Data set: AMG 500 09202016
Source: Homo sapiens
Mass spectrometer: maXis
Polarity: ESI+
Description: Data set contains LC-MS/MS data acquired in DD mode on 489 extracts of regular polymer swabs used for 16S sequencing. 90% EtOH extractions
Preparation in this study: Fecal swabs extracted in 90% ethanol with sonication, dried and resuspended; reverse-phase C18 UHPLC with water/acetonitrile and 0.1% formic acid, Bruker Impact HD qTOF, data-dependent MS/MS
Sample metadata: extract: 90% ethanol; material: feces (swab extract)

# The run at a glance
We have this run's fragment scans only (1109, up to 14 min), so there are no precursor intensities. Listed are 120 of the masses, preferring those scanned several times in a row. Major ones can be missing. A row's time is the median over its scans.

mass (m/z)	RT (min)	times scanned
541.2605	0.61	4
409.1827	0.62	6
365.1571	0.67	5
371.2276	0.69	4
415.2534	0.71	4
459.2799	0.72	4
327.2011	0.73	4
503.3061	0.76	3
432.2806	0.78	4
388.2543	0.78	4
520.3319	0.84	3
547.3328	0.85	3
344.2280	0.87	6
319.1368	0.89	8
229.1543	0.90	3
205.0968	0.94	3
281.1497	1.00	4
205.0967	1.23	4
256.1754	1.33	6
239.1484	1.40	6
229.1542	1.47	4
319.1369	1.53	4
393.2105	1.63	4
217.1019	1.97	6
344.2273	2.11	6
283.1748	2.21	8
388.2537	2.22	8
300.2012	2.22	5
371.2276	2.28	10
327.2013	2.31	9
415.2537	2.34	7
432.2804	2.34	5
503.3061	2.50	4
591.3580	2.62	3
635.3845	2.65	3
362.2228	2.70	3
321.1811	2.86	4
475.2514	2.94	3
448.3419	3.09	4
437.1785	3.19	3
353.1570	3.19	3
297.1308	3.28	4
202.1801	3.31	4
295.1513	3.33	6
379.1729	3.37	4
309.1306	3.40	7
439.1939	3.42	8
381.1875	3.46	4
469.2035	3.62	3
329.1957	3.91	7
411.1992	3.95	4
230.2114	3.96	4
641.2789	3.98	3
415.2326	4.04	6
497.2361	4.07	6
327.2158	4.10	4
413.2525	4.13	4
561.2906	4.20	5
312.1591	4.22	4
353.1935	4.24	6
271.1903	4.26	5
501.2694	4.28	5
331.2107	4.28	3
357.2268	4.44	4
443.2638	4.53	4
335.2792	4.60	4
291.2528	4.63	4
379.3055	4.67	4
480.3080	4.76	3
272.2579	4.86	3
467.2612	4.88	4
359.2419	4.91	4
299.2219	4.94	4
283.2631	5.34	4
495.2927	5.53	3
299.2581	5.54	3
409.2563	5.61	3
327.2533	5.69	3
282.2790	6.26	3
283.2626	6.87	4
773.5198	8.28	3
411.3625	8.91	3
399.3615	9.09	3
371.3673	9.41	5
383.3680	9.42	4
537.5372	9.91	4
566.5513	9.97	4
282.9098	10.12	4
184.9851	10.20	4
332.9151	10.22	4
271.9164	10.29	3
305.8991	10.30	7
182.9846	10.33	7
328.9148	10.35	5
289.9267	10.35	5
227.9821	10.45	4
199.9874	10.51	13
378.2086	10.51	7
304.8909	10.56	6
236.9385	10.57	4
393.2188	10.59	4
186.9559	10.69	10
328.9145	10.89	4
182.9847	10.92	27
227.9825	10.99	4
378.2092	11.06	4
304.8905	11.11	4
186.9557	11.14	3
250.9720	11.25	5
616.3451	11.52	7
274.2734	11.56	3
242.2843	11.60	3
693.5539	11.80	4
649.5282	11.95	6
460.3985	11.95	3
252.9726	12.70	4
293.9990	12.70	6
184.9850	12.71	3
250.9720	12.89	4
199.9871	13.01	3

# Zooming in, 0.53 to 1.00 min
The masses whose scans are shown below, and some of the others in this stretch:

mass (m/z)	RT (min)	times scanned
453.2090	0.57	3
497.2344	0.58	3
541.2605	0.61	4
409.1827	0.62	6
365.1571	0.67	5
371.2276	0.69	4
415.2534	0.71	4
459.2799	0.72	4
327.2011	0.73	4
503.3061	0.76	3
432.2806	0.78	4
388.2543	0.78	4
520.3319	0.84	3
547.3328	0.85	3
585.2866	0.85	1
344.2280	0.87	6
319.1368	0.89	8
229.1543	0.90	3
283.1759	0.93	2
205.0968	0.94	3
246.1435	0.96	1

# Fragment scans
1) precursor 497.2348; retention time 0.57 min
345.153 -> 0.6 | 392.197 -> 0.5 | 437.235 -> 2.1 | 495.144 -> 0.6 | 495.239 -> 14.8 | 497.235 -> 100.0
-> Tentative composition C20H42KO11+. This ion alone may not settle the call.

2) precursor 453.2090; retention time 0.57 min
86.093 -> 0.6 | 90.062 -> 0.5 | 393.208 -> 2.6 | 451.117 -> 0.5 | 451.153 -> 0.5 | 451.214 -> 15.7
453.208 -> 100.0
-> Tentative composition C18H38KO10+. This ion alone may not settle the call.

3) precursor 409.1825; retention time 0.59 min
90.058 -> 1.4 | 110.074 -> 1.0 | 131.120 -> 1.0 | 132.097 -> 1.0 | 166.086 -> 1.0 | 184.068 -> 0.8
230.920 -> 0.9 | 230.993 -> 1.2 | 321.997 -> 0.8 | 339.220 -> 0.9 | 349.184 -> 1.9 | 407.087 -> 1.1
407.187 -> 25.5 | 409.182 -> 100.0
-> Tentative composition C16H34KO9+. This ion alone may not settle the call.

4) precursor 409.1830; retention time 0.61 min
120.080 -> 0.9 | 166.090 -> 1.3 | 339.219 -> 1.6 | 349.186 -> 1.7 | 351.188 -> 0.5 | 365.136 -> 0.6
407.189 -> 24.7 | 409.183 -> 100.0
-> Tentative composition C16H34KO9+. This ion alone may not settle the call.

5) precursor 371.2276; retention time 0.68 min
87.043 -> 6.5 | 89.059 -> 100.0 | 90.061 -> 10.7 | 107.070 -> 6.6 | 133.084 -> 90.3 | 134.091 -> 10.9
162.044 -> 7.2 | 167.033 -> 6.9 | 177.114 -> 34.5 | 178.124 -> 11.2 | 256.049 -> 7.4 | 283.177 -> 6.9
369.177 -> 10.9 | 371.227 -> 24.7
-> Ion formula C16H35O9+; adduct and structure open. A better scan would help confirm this. Much of the strong signal is not assigned to this ion.

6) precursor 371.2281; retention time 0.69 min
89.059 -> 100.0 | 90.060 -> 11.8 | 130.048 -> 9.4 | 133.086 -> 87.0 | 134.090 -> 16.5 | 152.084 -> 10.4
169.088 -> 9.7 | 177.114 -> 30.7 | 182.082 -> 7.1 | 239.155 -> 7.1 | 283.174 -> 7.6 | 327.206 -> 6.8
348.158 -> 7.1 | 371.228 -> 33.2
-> Ion formula C16H35O9+; adduct and structure open. A better scan would help confirm this. Estimated probability 0.97.
Fragment ions: 371.228 C16H35O9+ precursor; 283.174 C12H27O7+; 133.086 C6H13O3+; 89.059 C4H9O2+

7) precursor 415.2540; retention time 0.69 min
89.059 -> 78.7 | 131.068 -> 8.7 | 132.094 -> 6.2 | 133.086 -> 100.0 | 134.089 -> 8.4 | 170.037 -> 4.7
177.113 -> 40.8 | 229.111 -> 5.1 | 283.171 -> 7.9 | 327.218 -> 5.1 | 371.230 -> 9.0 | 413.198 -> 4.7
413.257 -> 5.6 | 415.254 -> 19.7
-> Likely Nonaethylene glycol, OCCOCCOCCOCCOCCOCCOCCOCCOCCO (C18H38O10, [M+H]+). Estimated probability 0.85. Likely class: Organooxygen compounds. A better scan would help confirm this.
Candidates for C18H38O10 [M+H]+, with the chance of each: Nonaethylene glycol, OCCOCCOCCOCCOCCOCCOCCOCCOCCO, p=0.85; not listed, p=0.15
Fragment ions: 415.254 C18H39O10+ precursor; 133.086 C6H13O3+ from *CCOCCOCCO; 89.059 C4H9O2+ from *CCOCCO

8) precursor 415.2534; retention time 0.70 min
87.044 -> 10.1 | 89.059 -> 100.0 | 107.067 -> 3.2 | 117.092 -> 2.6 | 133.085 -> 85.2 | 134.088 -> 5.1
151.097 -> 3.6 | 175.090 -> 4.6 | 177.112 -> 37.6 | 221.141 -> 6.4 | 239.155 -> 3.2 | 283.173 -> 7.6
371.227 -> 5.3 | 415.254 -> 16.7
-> Likely Nonaethylene glycol, OCCOCCOCCOCCOCCOCCOCCOCCOCCO (C18H38O10, [M+H]+). Estimated probability 0.83.
Candidates for C18H38O10 [M+H]+, with the chance of each: Nonaethylene glycol, OCCOCCOCCOCCOCCOCCOCCOCCOCCO, p=0.83; not listed, p=0.17
Fragment ions: 415.254 C18H39O10+ precursor; 371.227 C16H35O9+; 283.173 C12H27O7+ from *OCCOCCOCCOCCOCCOCCO; 177.112 C8H17O4+ from *CCOCCOCCOCCO; 133.085 C6H13O3+ from *CCOCCOCCO; 89.059 C4H9O2+ from *CCOCCO; 87.044 C4H7O2+

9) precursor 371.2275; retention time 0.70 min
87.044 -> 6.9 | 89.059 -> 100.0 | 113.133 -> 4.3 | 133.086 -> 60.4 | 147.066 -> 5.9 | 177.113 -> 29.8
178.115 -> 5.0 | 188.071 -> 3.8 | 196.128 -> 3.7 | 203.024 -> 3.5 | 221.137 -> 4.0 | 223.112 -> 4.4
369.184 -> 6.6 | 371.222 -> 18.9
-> Ion formula C16H35O9+; adduct and structure open. A better scan would help confirm this. Estimated probability 0.97.
Fragment ions: 371.222 C16H35O9+ precursor; 221.137 C10H21O5+; 133.086 C6H13O3+; 113.133 C8H17+; 89.059 C4H9O2+; 87.044 C4H7O2+

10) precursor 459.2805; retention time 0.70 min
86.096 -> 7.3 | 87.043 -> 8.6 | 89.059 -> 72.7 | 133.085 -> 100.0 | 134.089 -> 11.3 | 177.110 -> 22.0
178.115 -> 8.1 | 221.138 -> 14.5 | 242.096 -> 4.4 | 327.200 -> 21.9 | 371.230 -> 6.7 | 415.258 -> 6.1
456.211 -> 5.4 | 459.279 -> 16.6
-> Likely decaethylene glycol, OCCOCCOCCOCCOCCOCCOCCOCCOCCOCCO (C20H42O11, [M+H]+). A better scan would help confirm this. Estimated probability 0.79.
Candidates for C20H42O11 [M+H]+, with the chance of each: decaethylene glycol, OCCOCCOCCOCCOCCOCCOCCOCCOCCOCCO, p=0.79; not listed, p=0.21
Fragment ions: 459.279 C20H43O11+ precursor; 327.200 C14H31O8+ from *OCCOCCOCCOCCOCCOCCOCCO; 221.138 C10H21O5+ from *CCOCCOCCOCCOCCO; 133.085 C6H13O3+ from *CCOCCOCCO; 89.059 C4H9O2+ from *CCOCCO; 87.043 C4H7O2+

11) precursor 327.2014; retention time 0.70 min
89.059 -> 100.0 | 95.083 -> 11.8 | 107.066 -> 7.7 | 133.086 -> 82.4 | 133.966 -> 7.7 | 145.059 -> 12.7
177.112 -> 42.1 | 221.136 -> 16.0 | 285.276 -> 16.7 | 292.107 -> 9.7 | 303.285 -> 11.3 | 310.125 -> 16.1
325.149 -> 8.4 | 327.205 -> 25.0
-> Tentative composition C14H31O8+. May be an in-source fragment. Estimated probability 0.88.
Fragment ions: 177.112 C8H17O4+; 133.086 C6H13O3+; 89.059 C4H9O2+

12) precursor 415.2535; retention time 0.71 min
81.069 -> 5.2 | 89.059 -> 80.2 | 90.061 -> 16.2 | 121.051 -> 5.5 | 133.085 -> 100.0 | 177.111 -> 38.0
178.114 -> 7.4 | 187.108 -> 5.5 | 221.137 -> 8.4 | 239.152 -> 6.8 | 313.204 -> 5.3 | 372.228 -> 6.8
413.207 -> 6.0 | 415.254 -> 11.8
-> Likely Nonaethylene glycol, OCCOCCOCCOCCOCCOCCOCCOCCOCCO (C18H38O10, [M+H]+). A better scan would help confirm this. Estimated probability 0.90.
Candidates for C18H38O10 [M+H]+, with the chance of each: Nonaethylene glycol, OCCOCCOCCOCCOCCOCCOCCOCCOCCO, p=0.90; not listed, p=0.10
Fragment ions: 415.254 C18H39O10+ precursor; 221.137 C10H21O5+ from *CCOCCOCCOCCOCCO; 177.111 C8H17O4+ from *CCOCCOCCOCCO; 133.085 C6H13O3+ from *CCOCCOCCO; 89.059 C4H9O2+ from *CCOCCO; 81.069 C6H9+

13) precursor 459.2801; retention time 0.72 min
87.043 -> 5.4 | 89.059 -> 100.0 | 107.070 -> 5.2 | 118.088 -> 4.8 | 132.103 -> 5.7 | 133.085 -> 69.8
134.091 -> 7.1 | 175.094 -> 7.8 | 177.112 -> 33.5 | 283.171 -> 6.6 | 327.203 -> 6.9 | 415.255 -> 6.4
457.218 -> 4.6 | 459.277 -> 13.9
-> Tentatively decaethylene glycol, OCCOCCOCCOCCOCCOCCOCCOCCOCCOCCO (C20H42O11, [M+H]+). A better scan would help confirm this. Estimated probability 0.59.
Candidates for C20H42O11 [M+H]+, with the chance of each: decaethylene glycol, OCCOCCOCCOCCOCCOCCOCCOCCOCCOCCO, p=0.59; not listed, p=0.41
Fragment ions: 459.277 C20H43O11+ precursor; 177.112 C8H17O4+; 133.085 C6H13O3+; 107.070 C4H11O3+; 89.059 C4H9O2+; 87.043 C4H7O2+

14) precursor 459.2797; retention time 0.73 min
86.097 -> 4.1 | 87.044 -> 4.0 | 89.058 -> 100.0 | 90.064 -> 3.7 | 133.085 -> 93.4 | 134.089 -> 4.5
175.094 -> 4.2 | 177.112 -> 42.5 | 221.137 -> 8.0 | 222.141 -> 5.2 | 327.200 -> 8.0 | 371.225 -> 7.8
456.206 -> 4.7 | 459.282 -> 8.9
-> Likely decaethylene glycol, OCCOCCOCCOCCOCCOCCOCCOCCOCCOCCO (C20H42O11, [M+H]+). A better scan would help confirm this. Estimated probability 0.79.
Candidates for C20H42O11 [M+H]+, with the chance of each: decaethylene glycol, OCCOCCOCCOCCOCCOCCOCCOCCOCCOCCO, p=0.79; not listed, p=0.21
Fragment ions: 459.282 C20H43O11+ precursor; 371.225 C16H35O9+ from *OCCOCCOCCOCCOCCOCCOCCOCCO; 327.200 C14H31O8+ from *OCCOCCOCCOCCOCCOCCOCCO; 221.137 C10H21O5+ from *CCOCCOCCOCCOCCO; 133.085 C6H13O3+ from *CCOCCOCCO; 89.058 C4H9O2+ from *CCOCCO

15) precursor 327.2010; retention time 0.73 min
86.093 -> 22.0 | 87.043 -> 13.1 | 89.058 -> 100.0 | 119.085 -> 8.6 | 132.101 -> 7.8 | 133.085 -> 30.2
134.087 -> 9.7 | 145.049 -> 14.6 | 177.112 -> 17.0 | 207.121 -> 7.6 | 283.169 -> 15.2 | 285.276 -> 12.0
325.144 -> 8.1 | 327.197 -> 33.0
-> Tentative composition C14H31O8+. May be an in-source fragment. Estimated probability 0.89.
Fragment ions: 327.197 C14H31O8+ precursor; 145.049 C6H9O4+; 133.085 C6H13O3+; 119.085 C9H11+; 89.058 C4H9O2+

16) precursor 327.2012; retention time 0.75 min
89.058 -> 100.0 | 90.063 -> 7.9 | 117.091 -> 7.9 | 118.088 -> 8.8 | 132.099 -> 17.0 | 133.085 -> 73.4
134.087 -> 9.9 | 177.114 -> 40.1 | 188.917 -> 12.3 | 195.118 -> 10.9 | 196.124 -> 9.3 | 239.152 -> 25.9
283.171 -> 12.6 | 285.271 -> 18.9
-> Tentative composition C14H31O8+. May be an in-source fragment. Much of the strong signal is not assigned to this ion.

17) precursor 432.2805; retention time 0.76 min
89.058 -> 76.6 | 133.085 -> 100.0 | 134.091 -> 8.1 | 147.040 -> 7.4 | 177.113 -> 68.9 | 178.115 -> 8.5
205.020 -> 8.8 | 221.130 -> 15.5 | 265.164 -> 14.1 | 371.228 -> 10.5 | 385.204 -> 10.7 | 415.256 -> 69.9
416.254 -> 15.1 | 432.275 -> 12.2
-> Appears at about the same time as scan 7, and together they fit one molecule, C18H38O10, as [M+H]+ there and [M+NH4]+ here. That would make the ion C18H42NO10+.
Fragment ions: 432.275 C18H42NO10+ precursor; 221.130 C17H17+; 177.113 C11H15NO+•; 133.085 C6H13O3+; 89.058 C4H9O2+

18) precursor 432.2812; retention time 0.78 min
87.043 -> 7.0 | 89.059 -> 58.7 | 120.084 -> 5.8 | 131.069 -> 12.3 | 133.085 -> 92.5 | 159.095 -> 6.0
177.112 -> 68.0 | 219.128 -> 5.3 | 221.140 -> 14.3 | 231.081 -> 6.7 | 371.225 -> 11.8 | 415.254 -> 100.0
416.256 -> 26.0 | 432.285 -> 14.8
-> Elutes with scan 7, and together they fit one molecule, C18H38O10, as [M+H]+ there and [M+NH4]+ here. That would make the ion C18H42NO10+.
Fragment ions: 371.225 C16H35O9+; 221.140 C13H19NO2+•; 177.112 C8H17O4+; 133.085 C6H13O3+; 131.069 C6H11O3+; 89.059 C4H9O2+; 87.043 C4H7O2+

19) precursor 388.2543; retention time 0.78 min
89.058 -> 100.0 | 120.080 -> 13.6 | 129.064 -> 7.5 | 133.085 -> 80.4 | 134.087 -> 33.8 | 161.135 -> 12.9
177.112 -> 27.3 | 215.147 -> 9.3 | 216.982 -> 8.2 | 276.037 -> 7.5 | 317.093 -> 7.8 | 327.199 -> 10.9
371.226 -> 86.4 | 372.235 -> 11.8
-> Tentative composition C16H38NO9+. A better scan would help confirm this. Estimated probability 0.79.
Fragment ions: 371.226 C16H35O9+; 327.199 C14H31O8+; 133.085 C6H13O3+

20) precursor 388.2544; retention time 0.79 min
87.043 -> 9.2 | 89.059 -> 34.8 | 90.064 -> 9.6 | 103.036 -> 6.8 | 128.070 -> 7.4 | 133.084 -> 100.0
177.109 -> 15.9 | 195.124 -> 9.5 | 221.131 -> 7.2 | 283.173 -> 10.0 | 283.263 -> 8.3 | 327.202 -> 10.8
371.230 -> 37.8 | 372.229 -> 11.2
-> Likely Octaethylene glycol, OCCOCCOCCOCCOCCOCCOCCOCCO (C16H34O9, [M+NH4]+). A better scan would help confirm this. Estimated probability 0.78.
Candidates for C16H34O9 [M+NH4]+, with the chance of each: Octaethylene glycol, OCCOCCOCCOCCOCCOCCOCCOCCO, p=0.78; not listed, p=0.22
Fragment ions: 283.173 C12H27O7+ from *OCCOCCOCCOCCOCCOCCO; 133.084 C6H13O3+ from *CCOCCOCCO; 89.059 C4H9O2+ from *CCOCCO; 87.043 C4H7O2+

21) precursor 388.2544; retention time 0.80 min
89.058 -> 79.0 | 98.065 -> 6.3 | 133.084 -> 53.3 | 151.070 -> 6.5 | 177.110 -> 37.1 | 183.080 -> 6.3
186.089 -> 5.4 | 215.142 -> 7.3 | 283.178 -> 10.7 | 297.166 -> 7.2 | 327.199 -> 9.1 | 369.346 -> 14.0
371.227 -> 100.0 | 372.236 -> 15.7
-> Tentative composition C16H38NO9+. A better scan would help confirm this.

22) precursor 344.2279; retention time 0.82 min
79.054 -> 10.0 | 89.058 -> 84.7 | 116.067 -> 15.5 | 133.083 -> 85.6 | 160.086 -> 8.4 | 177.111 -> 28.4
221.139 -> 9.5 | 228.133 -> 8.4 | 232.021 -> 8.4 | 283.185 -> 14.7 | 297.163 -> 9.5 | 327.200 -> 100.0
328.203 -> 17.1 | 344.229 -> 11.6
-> Tentatively heptaethylene glycol, OCCOCCOCCOCCOCCOCCOCCO (C14H30O8, [M+NH4]+). A better scan would help confirm this. Estimated probability 0.52.
Candidates for C14H30O8 [M+NH4]+, with the chance of each: heptaethylene glycol, OCCOCCOCCOCCOCCOCCOCCO, p=0.52; not listed, p=0.48
Fragment ions: 344.229 C14H34NO8+ precursor; 327.200 C14H31O8+; 177.111 C8H17O4+; 89.058 C4H9O2+; 79.054 C6H7+

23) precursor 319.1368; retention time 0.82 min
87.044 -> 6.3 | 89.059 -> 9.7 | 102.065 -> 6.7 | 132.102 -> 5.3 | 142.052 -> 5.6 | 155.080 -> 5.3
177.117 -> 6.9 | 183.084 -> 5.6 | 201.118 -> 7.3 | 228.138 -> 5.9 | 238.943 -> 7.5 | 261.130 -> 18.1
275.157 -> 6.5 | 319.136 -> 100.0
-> By mass alone: 102.065 C3H8N3O+, 89.059 C4H9O2+, 87.044 C4H7O2+. Commonly read as 89.059 (polyethylene glycol unit), though other structures fit. No formula scored well. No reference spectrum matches.

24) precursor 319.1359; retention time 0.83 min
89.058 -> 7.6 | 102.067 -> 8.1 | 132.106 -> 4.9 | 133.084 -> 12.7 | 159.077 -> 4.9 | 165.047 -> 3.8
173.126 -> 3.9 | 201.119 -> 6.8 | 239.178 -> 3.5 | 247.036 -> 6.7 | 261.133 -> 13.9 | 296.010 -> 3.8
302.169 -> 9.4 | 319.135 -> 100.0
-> Mass differences fit SO3 to 239.178. No formula scored well. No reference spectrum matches.

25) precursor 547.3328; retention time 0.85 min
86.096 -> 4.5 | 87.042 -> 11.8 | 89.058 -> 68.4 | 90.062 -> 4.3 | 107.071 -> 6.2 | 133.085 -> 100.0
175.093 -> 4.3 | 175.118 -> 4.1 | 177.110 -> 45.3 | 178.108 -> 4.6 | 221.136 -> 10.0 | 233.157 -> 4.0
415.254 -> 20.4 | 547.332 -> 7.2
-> Likely dodecaethylene glycol, OCCOCCOCCOCCOCCOCCOCCOCCOCCOCCOCCOCCO (C24H50O13, [M+H]+). A better scan would help confirm this. Estimated probability 0.77.
Candidates for C24H50O13 [M+H]+, with the chance of each: dodecaethylene glycol, OCCOCCOCCOCCOCCOCCOCCOCCOCCOCCOCCOCCO, p=0.77; OCCOCCOCCOCCOCCOCCCCOCCOCCOCCOCCOCCOO, p=0.05; not listed, p=0.18
Fragment ions: 547.332 C24H51O13+ precursor; 133.085 C6H13O3+ from *CCOCCOCCO; 89.058 C4H9O2+ from *CCOCCO

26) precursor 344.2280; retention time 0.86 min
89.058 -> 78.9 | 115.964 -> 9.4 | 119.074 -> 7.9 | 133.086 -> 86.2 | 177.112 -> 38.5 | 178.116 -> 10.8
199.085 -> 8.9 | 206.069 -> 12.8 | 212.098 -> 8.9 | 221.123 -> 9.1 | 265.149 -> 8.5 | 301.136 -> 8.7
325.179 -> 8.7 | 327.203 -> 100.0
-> Tentative composition C14H34NO8+. A better scan would help confirm this.

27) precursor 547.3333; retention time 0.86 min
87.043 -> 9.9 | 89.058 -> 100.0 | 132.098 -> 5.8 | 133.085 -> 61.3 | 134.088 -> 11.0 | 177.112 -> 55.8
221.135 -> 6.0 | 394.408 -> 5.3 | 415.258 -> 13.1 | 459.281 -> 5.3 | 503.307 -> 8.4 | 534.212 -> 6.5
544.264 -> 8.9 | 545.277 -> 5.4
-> Ion formula C24H51O13+; adduct and structure open. A better scan would help confirm this.

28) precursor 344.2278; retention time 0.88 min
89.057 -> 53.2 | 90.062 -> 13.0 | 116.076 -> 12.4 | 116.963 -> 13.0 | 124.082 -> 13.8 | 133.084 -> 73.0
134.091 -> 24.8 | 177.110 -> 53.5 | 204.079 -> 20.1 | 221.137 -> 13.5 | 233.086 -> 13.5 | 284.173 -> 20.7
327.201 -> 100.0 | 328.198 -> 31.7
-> Tentative composition C14H34NO8+. Much of the strong signal is not assigned to this ion.

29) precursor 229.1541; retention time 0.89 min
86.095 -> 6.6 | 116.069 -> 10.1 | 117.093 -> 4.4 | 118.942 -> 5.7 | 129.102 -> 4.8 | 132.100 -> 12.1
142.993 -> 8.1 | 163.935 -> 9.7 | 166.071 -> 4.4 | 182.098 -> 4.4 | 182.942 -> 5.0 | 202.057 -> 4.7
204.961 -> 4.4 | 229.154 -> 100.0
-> Ion formula C11H21N2O3+; adduct and structure open. A better scan would help confirm this.

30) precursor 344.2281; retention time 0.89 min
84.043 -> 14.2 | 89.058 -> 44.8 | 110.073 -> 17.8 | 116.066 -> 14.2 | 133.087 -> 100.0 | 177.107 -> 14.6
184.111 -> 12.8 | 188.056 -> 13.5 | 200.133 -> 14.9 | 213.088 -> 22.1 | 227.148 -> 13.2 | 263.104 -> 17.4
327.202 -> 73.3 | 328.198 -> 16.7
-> Tentative composition C14H34NO8+. A better scan would help confirm this.

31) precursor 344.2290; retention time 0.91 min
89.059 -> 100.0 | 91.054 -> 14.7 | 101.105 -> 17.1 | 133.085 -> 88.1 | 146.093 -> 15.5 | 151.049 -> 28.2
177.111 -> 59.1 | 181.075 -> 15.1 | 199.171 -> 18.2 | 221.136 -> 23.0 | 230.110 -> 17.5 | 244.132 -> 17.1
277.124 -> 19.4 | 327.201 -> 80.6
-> Mass differences fit NH3 to 327.201. By mass alone: 151.049 C7H7N2O2+, 91.054 C7H7+, 89.059 C4H9O2+. Commonly read as 89.059 (polyethylene glycol unit), though other structures fit. No formula scored well. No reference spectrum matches.

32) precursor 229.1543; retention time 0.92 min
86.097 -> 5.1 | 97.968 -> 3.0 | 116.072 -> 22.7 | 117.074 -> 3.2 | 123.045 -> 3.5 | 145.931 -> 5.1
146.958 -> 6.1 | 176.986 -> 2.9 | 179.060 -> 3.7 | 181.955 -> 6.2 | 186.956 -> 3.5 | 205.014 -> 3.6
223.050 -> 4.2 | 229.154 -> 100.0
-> Ion formula C11H21N2O3+; adduct and structure open. A better scan would help confirm this.

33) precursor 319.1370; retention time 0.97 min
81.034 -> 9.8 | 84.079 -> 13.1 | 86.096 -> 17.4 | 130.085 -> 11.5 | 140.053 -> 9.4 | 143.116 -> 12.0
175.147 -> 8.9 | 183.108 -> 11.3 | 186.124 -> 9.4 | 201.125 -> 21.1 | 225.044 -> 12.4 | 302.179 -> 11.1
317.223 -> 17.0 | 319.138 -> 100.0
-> By mass alone: 86.096 C5H12N+. Commonly read as 86.096 (leucine or isoleucine immonium), though other structures fit. No formula scored well. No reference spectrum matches.

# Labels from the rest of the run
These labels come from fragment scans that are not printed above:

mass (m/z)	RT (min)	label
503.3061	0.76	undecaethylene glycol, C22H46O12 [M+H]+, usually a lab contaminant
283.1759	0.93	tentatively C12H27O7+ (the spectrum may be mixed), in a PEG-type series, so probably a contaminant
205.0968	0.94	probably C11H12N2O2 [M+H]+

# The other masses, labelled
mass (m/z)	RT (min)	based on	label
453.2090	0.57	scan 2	tentatively C18H38KO10+, in a PEG-type series, so probably a contaminant
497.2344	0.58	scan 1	tentatively C20H42KO11+, in a PEG-type series, so probably a contaminant
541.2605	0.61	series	likely a PEG-type polymer or detergent, one of a series 44.026 Da apart in neutral mass
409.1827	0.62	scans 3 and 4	tentatively C16H34KO9+, in a PEG-type series, so probably a contaminant
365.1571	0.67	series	likely a PEG-type polymer or detergent, one of a series 44.026 Da apart in neutral mass
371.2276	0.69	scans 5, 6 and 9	probably C16H35O9+ (the spectrum may be mixed), in a PEG-type series, so probably a contaminant
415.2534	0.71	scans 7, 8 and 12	likely Nonaethylene glycol, C18H38O10 [M+H]+, usually a lab contaminant
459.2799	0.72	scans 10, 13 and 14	likely decaethylene glycol, C20H42O11 [M+H]+, usually a lab contaminant
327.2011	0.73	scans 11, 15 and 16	tentatively C14H31O8+, in a PEG-type series, so probably a contaminant
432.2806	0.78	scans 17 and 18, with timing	probably [M+NH4]+ of the molecule that gives 415.2534 (likely Nonaethylene glycol), usually a lab contaminant
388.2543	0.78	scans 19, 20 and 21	likely Octaethylene glycol, C16H34O9 [M+NH4]+, usually a lab contaminant
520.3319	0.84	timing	probably [M+NH4]+ of the molecule that gives 503.3061 (undecaethylene glycol), usually a lab contaminant
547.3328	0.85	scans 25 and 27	likely dodecaethylene glycol, C24H50O13 [M+H]+, usually a lab contaminant
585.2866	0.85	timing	probably [M+K]+ of the molecule that gives 547.3328 (likely dodecaethylene glycol), usually a lab contaminant
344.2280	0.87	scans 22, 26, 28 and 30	tentatively heptaethylene glycol, C14H30O8 [M+NH4]+, usually a lab contaminant
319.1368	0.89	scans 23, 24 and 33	no label
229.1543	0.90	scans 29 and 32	probably C11H21N2O3+
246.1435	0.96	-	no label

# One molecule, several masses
- At 0.71 min, 2 masses probably come from one molecule, likely Nonaethylene glycol (C18H38O10), usually a lab contaminant: 415.2534 [M+H]+ and 432.2806 [M+NH4]+.
- At 0.76 min, 2 masses probably come from one molecule, undecaethylene glycol (C22H46O12), usually a lab contaminant: 503.3061 [M+H]+ and 520.3319 [M+NH4]+.
- At 0.85 min, 2 masses probably come from one molecule, likely dodecaethylene glycol (C24H50O13), usually a lab contaminant: 547.3328 [M+H]+ and 585.2866 [M+K]+.